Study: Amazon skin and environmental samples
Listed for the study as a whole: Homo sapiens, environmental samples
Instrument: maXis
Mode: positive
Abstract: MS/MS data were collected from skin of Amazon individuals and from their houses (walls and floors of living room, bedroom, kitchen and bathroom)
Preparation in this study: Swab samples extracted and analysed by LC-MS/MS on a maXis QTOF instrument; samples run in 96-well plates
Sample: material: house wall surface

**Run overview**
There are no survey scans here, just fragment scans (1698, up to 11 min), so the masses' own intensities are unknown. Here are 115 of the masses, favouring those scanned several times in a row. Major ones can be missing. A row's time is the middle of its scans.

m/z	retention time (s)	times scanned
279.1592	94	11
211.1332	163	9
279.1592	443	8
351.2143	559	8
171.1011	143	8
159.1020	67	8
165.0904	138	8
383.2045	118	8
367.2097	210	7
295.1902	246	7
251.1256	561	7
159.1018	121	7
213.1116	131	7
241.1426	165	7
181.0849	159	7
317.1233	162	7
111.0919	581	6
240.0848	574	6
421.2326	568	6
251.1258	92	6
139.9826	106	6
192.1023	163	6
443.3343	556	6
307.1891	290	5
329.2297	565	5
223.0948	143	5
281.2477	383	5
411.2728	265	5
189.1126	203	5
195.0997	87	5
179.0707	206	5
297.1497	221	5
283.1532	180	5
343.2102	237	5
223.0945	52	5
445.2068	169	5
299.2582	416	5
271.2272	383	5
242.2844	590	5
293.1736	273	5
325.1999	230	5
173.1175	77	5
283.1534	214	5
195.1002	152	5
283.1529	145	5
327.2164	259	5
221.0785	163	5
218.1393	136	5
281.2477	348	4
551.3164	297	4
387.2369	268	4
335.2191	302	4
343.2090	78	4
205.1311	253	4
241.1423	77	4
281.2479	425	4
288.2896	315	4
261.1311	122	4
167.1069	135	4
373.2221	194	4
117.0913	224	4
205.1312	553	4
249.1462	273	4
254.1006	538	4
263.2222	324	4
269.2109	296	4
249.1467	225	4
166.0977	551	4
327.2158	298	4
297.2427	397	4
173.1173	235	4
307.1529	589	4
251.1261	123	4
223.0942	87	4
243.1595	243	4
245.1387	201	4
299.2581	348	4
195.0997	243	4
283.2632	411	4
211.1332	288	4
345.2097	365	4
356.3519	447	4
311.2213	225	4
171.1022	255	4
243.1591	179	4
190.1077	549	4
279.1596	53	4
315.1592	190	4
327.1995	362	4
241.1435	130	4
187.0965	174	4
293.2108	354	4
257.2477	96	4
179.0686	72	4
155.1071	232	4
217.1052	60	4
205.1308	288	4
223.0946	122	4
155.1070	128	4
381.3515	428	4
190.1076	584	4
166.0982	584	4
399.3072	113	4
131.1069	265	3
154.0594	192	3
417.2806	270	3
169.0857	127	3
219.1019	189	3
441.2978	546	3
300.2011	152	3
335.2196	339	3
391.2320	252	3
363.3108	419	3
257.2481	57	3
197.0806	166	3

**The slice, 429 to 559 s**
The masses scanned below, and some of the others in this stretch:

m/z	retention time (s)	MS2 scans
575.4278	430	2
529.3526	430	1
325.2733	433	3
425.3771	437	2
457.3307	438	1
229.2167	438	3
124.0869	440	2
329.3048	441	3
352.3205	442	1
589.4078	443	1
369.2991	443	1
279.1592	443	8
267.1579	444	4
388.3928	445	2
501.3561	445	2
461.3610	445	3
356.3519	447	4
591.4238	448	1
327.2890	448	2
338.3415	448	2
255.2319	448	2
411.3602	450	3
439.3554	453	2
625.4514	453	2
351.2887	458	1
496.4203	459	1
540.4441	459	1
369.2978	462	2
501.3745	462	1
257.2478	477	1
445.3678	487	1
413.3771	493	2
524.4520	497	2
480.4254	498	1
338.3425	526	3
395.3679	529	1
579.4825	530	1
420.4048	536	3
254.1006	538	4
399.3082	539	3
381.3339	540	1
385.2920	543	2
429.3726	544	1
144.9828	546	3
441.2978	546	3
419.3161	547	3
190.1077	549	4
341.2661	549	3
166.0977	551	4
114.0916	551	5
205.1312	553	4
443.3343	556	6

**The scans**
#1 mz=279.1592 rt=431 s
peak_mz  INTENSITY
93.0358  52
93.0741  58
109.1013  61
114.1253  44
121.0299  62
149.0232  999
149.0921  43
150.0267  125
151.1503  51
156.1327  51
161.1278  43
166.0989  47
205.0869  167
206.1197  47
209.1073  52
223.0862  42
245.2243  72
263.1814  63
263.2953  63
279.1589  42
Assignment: Tentatively Dibutyl phthalate, CCCCOC(=O)c1ccccc1C(=O)OCCCC or a related isomer (C16H22O4, [M+H]+). Class: Benzene and substituted derivatives.
Annotated peaks:
- 279.1589 = precursor
- 205.0869 = C12H13O3+ (C4H10O lost)
- 149.0232 = C8H5O3+
- 109.1013 = C8H13+
Ranked candidates for C16H22O4 [M+H]+:
- Dibutyl phthalate, CCCCOC(=O)c1ccccc1C(=O)OCCCC: 9%
- Octyl hydrogen phthalate, CCCCCCCCOC(=O)c1ccccc1C(=O)O: 4%
- Butyl isobutyl phthalate, CCCCOC(=O)c1ccccc1C(=O)OCC(C)C: 4%
- other: 83%

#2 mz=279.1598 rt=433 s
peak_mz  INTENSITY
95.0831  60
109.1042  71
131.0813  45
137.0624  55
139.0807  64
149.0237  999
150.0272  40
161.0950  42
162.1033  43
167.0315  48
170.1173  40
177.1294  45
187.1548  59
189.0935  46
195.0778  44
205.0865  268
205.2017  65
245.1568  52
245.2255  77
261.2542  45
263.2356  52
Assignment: Tentatively Dibutyl phthalate, CCCCOC(=O)c1ccccc1C(=O)OCCCC or a related isomer (C16H22O4, [M+H]+). Class: Benzene and substituted derivatives.
Annotated peaks:
- 205.0865 = C12H13O3+ (C4H10O lost)
- 149.0237 = C8H5O3+
Ranked candidates for C16H22O4 [M+H]+:
- Dibutyl phthalate, CCCCOC(=O)c1ccccc1C(=O)OCCCC: 24%
- Diisobutyl phthalate, CC(C)COC(=O)c1ccccc1C(=O)OCC(C)C: 4%
- Butyl isobutyl phthalate, CCCCOC(=O)c1ccccc1C(=O)OCC(C)C: 4%
- Octyl hydrogen phthalate, CCCCCCCCOC(=O)c1ccccc1C(=O)O: 3%
- other: 65%

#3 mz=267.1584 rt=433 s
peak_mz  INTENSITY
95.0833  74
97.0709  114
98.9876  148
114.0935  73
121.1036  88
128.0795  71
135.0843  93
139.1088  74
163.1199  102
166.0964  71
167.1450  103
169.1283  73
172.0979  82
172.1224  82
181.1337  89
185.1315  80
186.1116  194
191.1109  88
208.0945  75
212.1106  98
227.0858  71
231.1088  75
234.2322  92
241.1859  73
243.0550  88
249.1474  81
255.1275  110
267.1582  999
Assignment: Best ion formula, uncertain: C15H23O4+. This scan alone may not settle the call.

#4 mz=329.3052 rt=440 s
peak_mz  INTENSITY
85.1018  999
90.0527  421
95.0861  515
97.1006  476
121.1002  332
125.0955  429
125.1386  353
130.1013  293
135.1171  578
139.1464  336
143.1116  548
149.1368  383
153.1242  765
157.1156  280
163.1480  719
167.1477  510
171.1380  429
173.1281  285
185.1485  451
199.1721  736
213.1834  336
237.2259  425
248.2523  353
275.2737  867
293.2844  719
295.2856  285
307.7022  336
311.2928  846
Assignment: The ion is C20H41O3+. Much of the strong signal is not assigned to this ion.

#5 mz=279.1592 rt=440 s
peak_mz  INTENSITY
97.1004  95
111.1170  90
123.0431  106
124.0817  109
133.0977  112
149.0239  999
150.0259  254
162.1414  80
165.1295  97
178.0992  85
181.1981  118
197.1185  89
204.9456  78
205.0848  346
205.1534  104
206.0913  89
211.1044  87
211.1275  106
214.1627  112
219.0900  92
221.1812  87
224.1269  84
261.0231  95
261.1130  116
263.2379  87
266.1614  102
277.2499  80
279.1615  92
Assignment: Ion C16H23O4+, likely [M+H]+ of C16H22O4; structure open. Class: Benzene and substituted derivatives.
Annotated peaks:
- 279.1615 = precursor
- 205.0848 = C12H13O3+ (C4H10O lost)
- 197.1185 = C11H17O3+ (C5H6O lost)
- 149.0239 = C8H5O3+
- 123.0431 = C7H7O2+
- 111.1170 = C8H15+
- 97.1004 = C7H13+
Ranked candidates for C16H22O4 [M+H]+:
- Dibutyl phthalate, CCCCOC(=O)c1ccccc1C(=O)OCCCC: 9%
- Octyl hydrogen phthalate, CCCCCCCCOC(=O)c1ccccc1C(=O)O: 4%
- Dibutyl terephthalate, CCCCOC(=O)c1ccc(C(=O)OCCCC)cc1: 3%
- other: 84%

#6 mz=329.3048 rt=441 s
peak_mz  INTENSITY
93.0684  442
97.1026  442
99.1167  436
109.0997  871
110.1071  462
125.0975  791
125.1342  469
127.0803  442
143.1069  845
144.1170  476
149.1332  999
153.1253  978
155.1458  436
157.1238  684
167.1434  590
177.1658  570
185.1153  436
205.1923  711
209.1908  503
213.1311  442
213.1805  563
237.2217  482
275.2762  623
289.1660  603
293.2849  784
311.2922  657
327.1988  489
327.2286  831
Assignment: The ion is C20H41O3+. This scan alone may not settle the call. Much of the strong signal is not assigned to this ion.

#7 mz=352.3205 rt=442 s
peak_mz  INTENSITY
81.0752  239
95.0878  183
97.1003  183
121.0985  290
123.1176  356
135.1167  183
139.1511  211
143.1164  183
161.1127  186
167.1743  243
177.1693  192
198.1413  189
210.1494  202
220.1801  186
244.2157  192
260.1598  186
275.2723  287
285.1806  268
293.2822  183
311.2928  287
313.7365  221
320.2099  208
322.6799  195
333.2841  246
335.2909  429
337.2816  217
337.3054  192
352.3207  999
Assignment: Best ion formula, uncertain: C22H42NO2+.

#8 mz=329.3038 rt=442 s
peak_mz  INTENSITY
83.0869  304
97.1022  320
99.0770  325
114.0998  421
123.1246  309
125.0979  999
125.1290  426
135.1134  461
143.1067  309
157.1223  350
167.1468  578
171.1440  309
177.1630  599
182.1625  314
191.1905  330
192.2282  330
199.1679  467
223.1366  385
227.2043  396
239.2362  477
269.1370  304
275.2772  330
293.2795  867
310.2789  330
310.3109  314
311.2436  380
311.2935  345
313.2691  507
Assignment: Best ion formula, uncertain: C20H41O3+. This scan alone may not settle the call. Much of the strong signal is not assigned to this ion.

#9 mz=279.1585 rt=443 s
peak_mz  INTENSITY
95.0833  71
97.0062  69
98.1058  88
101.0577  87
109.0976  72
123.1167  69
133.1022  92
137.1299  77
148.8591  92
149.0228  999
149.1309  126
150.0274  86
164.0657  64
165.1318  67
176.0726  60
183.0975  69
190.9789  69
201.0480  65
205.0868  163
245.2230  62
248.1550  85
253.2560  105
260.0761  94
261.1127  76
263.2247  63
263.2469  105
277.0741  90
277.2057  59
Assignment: Ion C16H23O4+, likely [M+H]+ of C16H22O4; structure open.
Annotated peaks:
- 205.0868 = C12H13O3+ (C4H10O lost)
- 149.0228 = C8H5O3+
- 133.1022 = C10H13+
- 123.1167 = C9H15+
Ranked candidates for C16H22O4 [M+H]+:
- Dibutyl phthalate, CCCCOC(=O)c1ccccc1C(=O)OCCCC: 14%
- Diisobutyl phthalate, CC(C)COC(=O)c1ccccc1C(=O)OCC(C)C: 6%
- other: 80%

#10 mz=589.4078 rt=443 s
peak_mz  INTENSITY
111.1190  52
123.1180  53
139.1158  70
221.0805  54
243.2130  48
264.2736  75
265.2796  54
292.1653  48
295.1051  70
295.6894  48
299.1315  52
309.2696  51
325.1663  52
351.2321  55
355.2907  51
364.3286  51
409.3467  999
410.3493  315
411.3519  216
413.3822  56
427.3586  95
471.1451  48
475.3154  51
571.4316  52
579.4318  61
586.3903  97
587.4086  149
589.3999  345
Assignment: Best ion formula, uncertain: C35H57O7+. This scan alone may not settle the call.
Annotated peaks:
- 427.3586 = C29H47O2+
- 409.3467 = C29H45O+
- 325.1663 = C17H25O6+
- 221.0805 = C12H13O4+

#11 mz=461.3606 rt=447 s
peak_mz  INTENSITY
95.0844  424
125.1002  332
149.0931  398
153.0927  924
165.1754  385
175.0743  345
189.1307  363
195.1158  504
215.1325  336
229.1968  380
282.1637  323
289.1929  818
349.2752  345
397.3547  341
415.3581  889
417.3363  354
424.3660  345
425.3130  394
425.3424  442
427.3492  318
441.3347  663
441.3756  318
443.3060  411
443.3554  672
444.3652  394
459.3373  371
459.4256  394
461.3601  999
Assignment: Best ion formula, uncertain: C29H49O4+. This scan alone may not settle the call. Much of the strong signal is not assigned to this ion.

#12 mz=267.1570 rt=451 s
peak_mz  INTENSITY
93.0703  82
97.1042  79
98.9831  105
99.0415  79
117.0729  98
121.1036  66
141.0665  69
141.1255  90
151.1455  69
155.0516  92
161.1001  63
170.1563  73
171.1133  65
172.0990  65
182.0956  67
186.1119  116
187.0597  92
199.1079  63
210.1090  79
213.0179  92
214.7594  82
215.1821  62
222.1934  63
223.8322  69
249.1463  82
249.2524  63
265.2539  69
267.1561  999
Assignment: Best ion formula, uncertain: C13H24NaO4+. The call may need more than this one scan.

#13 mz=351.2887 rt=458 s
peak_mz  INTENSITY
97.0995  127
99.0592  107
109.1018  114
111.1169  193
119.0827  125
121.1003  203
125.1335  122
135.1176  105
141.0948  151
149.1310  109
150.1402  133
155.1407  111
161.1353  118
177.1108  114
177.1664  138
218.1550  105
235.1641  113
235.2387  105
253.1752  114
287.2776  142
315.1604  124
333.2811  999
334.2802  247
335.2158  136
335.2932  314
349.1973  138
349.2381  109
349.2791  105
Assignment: Best ion formula, uncertain: C22H39O3+.

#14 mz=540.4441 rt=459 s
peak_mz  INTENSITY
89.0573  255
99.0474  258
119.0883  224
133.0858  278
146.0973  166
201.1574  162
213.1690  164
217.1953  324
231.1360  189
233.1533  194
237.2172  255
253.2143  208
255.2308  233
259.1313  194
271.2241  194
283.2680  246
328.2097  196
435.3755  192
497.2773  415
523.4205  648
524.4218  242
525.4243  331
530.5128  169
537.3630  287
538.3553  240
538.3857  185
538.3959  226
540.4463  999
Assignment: Best ion formula, uncertain: C28H62NO8+. This scan alone may not settle the call.

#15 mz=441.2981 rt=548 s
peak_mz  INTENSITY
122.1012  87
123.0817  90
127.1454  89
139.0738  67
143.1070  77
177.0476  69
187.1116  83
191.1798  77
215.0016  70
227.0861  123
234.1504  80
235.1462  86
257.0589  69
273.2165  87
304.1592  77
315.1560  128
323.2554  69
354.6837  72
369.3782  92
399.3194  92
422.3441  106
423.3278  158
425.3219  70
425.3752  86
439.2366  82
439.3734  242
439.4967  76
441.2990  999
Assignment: Best ion formula, uncertain: C26H42NaO4+. This scan alone may not settle the call.

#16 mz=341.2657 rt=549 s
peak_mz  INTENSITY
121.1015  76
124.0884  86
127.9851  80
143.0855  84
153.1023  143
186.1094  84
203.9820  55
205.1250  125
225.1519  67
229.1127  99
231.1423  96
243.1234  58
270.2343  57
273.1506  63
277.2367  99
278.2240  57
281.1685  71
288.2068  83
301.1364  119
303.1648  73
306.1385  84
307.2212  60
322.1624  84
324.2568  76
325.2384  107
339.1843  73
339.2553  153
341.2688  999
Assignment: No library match. No confident formula. Fragments with one fitting formula: 121.1015 C9H13+.

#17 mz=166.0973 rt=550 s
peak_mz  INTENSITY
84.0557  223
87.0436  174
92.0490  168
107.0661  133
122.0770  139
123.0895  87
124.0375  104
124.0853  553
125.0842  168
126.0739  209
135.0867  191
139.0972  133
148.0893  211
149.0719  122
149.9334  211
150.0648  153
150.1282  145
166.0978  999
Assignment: Best ion formula, uncertain: C8H12N3O+.

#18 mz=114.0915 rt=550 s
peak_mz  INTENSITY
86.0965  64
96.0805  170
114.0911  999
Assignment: Ion C6H12NO+, likely [M+H]+ of C6H11NO; structure open.
Annotated peaks:
- 114.0911 = precursor
- 96.0805 = C6H10N+ (H2O lost)
- 86.0965 = C5H12N+ (CO lost)

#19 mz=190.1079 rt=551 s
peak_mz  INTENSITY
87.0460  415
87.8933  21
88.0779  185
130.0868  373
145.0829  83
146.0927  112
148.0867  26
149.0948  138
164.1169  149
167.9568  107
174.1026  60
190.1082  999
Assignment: Best ion formula, uncertain: C8H16NO4+.

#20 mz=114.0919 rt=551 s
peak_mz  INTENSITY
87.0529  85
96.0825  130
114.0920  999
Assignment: The ion is C6H12NO+. This scan alone may not settle the call.

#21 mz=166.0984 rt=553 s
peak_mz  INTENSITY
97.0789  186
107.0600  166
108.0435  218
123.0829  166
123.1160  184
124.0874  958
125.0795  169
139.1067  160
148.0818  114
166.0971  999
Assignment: Best ion formula, uncertain: C8H12N3O+. This scan alone may not settle the call.
Annotated peaks:
- 166.0971 = precursor
- 124.0874 = C6H10N3+ (C2H2O lost)
- 108.0435 = C6H6NO+ (C2H6N2 lost)
- 107.0600 = C6H7N2+ (C2H5NO lost)
Ranked candidates for C8H11N3O [M+H]+:
- N-(2,5-dimethylpyrimidin-4-yl)acetamide, CC(=O)Nc1nc(C)ncc1C (in silico): 6%
- CC(=O)Nc1cnc(C)nc1C (in silico): 3%
- CC(=O)Nc1nc(C)cnc1C (in silico): 3%
- other: 88%

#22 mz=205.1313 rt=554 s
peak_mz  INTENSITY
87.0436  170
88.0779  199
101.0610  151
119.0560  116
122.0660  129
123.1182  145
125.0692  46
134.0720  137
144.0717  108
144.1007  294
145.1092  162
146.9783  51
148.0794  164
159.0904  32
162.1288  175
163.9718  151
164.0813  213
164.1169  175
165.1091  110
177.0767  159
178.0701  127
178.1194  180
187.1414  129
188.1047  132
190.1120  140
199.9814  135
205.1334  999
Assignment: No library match. No confident formula. Losses from the precursor: NH3 to 188.1047, HCN to 178.1194, C2H4O2 to 145.1092.

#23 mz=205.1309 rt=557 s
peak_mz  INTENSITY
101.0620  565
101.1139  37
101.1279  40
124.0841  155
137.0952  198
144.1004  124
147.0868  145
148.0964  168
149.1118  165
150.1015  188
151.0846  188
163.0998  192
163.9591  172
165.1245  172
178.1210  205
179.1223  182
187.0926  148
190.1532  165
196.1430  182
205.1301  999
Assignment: Best ion formula, uncertain: C10H18N2NaO+. The call may need more than this one scan.

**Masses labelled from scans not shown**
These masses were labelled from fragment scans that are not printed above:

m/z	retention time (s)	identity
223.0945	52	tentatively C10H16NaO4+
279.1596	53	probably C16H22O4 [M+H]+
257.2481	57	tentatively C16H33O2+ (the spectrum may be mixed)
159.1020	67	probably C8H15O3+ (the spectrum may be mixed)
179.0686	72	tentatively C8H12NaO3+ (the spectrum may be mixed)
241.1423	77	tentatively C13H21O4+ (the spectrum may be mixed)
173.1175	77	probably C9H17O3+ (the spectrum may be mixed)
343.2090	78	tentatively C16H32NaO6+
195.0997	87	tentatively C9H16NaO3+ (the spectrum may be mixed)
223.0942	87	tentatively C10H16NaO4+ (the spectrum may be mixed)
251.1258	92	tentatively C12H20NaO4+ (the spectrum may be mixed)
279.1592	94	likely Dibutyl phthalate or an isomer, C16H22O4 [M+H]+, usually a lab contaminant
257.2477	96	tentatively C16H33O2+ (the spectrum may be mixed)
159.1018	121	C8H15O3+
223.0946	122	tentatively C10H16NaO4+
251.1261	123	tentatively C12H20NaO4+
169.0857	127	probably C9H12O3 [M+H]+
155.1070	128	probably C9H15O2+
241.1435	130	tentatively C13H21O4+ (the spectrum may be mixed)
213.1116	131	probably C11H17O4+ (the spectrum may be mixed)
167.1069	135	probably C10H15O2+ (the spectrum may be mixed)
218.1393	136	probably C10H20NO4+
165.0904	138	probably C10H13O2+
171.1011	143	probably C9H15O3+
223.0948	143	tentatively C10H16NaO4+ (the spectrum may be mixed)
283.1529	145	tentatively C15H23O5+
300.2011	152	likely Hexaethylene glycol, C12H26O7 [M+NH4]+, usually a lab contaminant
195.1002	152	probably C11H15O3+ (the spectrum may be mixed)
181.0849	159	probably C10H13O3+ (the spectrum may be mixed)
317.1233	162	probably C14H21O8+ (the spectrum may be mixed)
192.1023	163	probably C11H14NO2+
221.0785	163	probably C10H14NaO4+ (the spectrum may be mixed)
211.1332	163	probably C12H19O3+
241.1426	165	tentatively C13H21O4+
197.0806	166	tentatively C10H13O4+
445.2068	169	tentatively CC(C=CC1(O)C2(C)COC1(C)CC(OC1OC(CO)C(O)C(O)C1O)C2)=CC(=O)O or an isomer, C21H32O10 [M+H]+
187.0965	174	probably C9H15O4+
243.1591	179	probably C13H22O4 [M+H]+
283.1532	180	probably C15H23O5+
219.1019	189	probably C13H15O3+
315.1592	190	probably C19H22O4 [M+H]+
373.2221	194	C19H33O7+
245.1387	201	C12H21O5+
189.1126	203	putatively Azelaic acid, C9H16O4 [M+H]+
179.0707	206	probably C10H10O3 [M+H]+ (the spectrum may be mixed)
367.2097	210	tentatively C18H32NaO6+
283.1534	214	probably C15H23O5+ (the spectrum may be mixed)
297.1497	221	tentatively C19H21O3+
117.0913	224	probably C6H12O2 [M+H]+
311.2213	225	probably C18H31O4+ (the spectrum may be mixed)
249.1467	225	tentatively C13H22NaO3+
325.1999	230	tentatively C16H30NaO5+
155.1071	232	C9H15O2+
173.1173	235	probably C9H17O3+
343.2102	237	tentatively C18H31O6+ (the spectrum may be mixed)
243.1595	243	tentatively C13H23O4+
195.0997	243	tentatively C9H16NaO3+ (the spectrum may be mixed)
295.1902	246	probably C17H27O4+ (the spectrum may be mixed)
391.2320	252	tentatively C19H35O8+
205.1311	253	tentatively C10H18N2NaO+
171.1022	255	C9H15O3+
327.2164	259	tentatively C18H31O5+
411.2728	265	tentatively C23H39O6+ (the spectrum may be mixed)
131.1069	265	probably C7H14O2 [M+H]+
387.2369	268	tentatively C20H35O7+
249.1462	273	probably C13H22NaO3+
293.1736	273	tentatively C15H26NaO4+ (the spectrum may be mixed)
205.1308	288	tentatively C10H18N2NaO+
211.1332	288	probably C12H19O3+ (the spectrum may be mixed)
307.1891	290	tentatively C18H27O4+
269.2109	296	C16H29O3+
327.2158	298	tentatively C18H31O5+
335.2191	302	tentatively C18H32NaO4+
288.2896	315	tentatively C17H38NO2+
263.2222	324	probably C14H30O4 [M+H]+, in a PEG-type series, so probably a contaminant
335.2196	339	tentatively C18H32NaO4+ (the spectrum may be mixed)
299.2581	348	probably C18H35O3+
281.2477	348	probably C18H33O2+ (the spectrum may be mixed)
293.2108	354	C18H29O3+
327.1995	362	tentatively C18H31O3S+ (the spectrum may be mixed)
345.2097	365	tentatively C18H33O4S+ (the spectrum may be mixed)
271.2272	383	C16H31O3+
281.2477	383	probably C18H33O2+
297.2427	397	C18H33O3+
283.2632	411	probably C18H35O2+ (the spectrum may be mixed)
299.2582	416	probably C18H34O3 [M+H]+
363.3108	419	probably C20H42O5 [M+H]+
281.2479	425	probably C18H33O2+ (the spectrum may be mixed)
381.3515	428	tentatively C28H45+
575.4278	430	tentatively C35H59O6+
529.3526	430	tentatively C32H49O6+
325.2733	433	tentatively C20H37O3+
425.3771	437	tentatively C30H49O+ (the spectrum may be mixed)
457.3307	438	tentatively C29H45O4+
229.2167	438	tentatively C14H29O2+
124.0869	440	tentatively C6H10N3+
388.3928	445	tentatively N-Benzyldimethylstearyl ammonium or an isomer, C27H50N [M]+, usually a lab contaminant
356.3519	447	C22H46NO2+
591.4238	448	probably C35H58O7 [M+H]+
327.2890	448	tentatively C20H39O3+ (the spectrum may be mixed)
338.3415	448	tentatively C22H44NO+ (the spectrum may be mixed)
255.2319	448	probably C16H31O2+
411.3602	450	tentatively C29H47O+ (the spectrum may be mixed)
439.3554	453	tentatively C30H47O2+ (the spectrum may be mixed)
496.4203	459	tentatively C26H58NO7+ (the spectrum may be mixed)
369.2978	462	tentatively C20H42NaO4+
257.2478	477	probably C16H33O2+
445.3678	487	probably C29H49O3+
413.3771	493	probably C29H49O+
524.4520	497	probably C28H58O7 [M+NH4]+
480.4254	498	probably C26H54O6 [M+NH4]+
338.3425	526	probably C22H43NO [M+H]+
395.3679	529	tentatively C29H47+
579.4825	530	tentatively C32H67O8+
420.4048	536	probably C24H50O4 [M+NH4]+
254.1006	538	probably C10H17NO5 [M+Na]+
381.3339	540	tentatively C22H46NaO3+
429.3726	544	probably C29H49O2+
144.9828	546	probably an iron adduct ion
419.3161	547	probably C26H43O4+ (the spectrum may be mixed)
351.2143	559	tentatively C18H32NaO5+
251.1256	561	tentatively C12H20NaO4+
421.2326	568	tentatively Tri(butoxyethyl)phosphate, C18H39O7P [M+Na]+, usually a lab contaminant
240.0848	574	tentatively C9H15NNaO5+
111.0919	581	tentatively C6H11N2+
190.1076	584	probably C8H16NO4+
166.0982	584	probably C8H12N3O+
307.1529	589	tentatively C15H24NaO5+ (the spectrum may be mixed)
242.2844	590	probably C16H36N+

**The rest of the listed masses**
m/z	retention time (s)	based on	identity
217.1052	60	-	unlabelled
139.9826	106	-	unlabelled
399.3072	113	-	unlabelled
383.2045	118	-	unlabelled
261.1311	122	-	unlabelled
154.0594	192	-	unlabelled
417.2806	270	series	probably a PEG-type polymer or detergent, one of a series with steps of C2H4O
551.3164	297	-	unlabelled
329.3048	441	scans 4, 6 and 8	probably C20H41O3+ (the spectrum may be mixed)
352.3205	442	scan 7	tentatively C22H42NO2+
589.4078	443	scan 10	tentatively C35H57O7+
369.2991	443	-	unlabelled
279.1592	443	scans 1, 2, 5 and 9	tentatively Dibutyl phthalate or an isomer, C16H22O4 [M+H]+, usually a lab contaminant
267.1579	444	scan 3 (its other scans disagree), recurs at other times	tentatively C15H23O4+ (perhaps background, or a peak's tail)
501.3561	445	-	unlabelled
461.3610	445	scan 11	tentatively C29H49O4+ (the spectrum may be mixed)
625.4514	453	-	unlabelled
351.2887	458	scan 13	tentatively C22H39O3+
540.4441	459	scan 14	tentatively C28H62NO8+
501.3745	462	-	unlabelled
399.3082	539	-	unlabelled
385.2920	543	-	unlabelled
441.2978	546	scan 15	tentatively C26H42NaO4+
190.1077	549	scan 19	tentatively C8H16NO4+
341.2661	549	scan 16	unlabelled
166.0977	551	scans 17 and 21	tentatively C8H12N3O+
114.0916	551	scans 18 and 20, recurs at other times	probably C6H11NO [M+H]+ (perhaps background, or a peak's tail)
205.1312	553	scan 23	tentatively C10H18N2NaO+
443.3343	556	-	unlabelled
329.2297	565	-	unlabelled